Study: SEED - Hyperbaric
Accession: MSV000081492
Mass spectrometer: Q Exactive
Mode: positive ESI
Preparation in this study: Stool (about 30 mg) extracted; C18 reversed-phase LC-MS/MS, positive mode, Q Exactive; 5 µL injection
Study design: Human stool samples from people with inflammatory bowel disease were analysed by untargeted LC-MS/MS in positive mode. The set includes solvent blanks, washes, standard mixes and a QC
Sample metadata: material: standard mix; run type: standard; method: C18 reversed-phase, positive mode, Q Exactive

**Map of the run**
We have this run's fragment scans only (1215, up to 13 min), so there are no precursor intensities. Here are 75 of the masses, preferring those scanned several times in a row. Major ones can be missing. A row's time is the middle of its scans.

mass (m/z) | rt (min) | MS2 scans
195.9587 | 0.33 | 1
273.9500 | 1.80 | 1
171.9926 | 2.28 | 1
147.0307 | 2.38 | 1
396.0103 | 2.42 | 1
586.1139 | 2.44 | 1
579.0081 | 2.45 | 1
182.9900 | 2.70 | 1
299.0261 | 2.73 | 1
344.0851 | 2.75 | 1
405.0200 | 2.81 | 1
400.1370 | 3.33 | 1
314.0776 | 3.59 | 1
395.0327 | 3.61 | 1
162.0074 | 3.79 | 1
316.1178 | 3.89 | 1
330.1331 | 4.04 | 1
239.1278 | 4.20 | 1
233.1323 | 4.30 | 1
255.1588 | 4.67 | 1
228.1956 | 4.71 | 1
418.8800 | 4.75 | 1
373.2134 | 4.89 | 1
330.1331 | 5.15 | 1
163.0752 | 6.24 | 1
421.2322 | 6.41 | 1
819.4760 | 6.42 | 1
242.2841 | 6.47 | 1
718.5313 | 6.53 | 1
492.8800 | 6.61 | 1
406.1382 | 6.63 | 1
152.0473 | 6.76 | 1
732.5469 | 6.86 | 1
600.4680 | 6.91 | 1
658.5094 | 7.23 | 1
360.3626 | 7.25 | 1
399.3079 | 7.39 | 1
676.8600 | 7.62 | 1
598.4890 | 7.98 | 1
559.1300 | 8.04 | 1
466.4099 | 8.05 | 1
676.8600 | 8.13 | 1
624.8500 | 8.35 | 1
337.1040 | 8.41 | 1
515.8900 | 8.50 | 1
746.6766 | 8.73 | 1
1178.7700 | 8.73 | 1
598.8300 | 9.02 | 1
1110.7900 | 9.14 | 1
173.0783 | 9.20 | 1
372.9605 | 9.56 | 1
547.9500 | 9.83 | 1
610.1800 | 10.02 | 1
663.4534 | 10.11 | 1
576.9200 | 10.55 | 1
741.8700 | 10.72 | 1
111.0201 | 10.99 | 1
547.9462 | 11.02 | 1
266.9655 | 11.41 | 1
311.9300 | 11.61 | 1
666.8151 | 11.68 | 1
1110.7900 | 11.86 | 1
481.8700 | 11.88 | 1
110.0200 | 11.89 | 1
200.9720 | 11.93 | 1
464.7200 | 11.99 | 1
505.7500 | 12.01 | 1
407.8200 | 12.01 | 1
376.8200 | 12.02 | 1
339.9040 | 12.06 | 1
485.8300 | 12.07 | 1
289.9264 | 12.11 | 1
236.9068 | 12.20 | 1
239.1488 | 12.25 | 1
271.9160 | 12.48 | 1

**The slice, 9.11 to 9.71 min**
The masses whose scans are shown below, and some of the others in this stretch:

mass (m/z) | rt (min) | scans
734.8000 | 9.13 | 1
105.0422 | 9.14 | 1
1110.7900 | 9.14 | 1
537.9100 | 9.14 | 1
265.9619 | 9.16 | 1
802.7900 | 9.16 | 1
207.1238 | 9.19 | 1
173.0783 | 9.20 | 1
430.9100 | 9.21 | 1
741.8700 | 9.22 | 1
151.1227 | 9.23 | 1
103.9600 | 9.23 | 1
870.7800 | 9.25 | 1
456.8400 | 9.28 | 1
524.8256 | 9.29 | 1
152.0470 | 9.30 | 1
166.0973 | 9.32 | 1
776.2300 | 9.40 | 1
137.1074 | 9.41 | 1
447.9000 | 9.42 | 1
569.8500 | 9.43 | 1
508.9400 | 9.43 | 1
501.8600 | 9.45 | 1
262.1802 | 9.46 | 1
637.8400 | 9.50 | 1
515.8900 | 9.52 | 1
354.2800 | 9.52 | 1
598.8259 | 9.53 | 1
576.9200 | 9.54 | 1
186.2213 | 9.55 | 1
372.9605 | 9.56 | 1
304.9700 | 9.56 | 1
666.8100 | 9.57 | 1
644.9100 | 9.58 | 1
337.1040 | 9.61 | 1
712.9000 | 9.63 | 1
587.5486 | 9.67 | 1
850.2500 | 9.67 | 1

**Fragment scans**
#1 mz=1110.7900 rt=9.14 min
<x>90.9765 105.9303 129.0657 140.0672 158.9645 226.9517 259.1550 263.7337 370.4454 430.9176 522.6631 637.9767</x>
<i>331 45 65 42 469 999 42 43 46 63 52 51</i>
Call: Likely salt cluster ion.

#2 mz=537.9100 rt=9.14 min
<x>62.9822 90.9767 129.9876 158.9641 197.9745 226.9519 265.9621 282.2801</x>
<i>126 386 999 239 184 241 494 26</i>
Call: Likely inorganic or metal-containing ion.

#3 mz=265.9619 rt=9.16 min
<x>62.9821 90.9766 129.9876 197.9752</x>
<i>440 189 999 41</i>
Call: Likely inorganic or metal-containing ion.

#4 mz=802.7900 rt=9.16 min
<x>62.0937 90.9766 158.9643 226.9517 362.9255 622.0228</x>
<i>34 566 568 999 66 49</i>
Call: Likely salt cluster ion: C9H13O20Cl2Na11K+.

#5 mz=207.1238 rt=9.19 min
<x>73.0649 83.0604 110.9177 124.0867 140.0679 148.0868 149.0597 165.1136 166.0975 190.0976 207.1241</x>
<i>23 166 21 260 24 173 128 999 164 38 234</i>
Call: Likely formula C10H14N4O ([M+H]+, ion C10H15N4O+).
Fragment ions:
- 83.0604 = C4H7N2+ (C6H8N2O lost)
- 124.0867 = C6H10N3+ (C4H5NO lost)
- 148.0868 = C8H10N3+ (C2H5NO lost)
- 165.1136 = C8H13N4+ (C2H2O lost)
- 166.0975 = C8H12N3O+ (C2H3N lost)
- 207.1241 = precursor

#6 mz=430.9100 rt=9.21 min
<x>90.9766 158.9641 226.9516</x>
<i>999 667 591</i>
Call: Likely salt cluster ion.

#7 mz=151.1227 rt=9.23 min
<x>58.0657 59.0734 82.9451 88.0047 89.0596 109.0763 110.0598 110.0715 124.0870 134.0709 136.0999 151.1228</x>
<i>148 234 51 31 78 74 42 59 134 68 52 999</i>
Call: Composition C9H15N2+; not identified further.
Candidates for C9H15N2 [M]+, with the chance of each:
- trimethyl(pyridin-2-ylmethyl)azanium, C[N+](C)(C)Cc1ccccn1, p=13%
- trimethyl(pyridin-3-ylmethyl)azanium, C[N+](C)(C)Cc1cccnc1, p=5%
- none of these, p=82%
Fragment ions:
- 58.0657 = C3H8N+ (C6H7N lost)
- 109.0763 = C6H9N2+ (C3H6 lost)
- 136.0999 = C8H12N2+•
- 151.1228 = precursor

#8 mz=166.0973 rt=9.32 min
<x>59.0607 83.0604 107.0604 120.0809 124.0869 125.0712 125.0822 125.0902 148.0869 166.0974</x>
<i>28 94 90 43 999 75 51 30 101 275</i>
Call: Likely formula C8H11N3O ([M+H]+, ion C8H12N3O+).
Candidates for C8H11N3O [M+H]+, with the chance of each:
- N-(4,6-dimethylpyrimidin-2-yl)acetamide, CC(=O)Nc1nc(C)cc(C)n1, p=5%
- N-(2,5-dimethylpyrimidin-4-yl)acetamide, CC(=O)Nc1nc(C)ncc1C (in silico), p=5%
- none of these, p=90%
Fragment ions:
- 83.0604 = C4H7N2+ (C4H5NO lost)
- 107.0604 = C6H7N2+ (C2H5NO lost)
- 124.0869 = C6H10N3+ (C2H2O lost)
- 125.0712 = C6H9N2O+ (C2H3N lost)
- 148.0869 = C8H10N3+ (H2O lost)
- 166.0974 = precursor

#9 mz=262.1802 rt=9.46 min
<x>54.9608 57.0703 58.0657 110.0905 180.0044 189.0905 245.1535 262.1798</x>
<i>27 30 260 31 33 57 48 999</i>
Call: Composition C16H24NO2+; not identified further.
Fragment ions:
- 57.0703 = C4H9+
- 58.0657 = C3H8N+
- 189.0905 = C12H13O2+ (C4H11N lost)
- 245.1535 = C16H21O2+ (NH3 lost)
- 262.1798 = precursor

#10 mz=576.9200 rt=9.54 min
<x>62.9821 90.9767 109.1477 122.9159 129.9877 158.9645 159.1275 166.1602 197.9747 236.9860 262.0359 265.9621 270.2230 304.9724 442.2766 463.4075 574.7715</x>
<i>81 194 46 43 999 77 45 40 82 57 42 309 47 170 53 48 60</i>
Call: Likely inorganic or metal-containing ion.

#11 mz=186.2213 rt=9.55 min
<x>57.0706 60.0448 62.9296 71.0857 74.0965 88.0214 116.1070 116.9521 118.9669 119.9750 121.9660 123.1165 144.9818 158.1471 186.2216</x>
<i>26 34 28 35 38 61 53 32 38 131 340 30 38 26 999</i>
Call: Best ion formula, uncertain: C12H28N+. A better scan would help confirm this.

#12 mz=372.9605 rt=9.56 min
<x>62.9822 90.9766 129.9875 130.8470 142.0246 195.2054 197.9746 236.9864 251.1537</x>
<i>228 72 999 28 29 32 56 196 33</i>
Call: Likely inorganic or metal-containing ion.

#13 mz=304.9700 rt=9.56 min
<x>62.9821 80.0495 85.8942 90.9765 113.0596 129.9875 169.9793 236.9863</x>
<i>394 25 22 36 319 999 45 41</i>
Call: Likely inorganic or metal-containing ion.

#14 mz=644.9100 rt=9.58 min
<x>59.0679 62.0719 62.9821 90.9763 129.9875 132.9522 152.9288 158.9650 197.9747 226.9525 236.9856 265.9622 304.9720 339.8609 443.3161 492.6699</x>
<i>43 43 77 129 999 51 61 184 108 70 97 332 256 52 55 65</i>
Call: Likely inorganic or metal-containing ion.

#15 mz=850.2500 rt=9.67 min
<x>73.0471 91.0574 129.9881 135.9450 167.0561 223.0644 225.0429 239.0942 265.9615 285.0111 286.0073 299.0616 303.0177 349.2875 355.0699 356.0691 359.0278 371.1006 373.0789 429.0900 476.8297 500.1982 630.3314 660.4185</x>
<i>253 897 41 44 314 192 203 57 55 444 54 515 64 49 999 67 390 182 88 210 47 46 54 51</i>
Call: Likely siloxane background ion.

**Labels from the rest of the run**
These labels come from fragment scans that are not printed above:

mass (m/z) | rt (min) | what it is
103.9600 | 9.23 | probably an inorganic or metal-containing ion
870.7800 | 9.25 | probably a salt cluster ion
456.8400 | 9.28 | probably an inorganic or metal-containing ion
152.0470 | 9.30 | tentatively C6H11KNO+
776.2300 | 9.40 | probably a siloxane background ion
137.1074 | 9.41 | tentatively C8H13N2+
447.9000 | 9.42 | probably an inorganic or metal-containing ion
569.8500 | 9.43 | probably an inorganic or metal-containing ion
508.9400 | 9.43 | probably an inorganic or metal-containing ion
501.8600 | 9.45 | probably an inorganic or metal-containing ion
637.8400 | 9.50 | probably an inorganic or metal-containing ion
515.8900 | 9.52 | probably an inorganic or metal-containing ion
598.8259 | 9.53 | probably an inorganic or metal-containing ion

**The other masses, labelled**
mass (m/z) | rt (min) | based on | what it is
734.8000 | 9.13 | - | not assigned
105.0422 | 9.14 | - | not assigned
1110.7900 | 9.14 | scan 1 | probably a salt cluster ion
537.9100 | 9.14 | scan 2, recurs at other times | probably an inorganic or metal-containing ion (perhaps background, or a peak's tail)
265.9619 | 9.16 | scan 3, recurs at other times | probably an inorganic or metal-containing ion (perhaps background, or a peak's tail)
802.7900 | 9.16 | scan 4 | probably a salt cluster ion
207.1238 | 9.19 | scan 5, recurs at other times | probably C10H14N4O [M+H]+ (perhaps background, or a peak's tail)
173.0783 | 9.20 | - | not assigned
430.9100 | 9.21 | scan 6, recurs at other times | probably a salt cluster ion (perhaps background, or a peak's tail)
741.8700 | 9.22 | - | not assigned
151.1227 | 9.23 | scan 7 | C9H15N2+
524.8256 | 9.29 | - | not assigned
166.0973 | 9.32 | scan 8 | probably C8H11N3O [M+H]+
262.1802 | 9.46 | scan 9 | C16H24NO2+
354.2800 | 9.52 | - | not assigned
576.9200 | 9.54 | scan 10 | probably an inorganic or metal-containing ion
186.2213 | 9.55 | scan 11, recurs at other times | tentatively C12H28N+ (perhaps background, or a peak's tail)
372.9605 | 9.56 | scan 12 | probably an inorganic or metal-containing ion
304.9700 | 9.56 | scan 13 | probably an inorganic or metal-containing ion
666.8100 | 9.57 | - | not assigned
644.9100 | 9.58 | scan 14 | probably an inorganic or metal-containing ion
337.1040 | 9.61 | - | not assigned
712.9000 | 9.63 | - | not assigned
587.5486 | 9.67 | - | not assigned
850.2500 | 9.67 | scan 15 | probably a siloxane background ion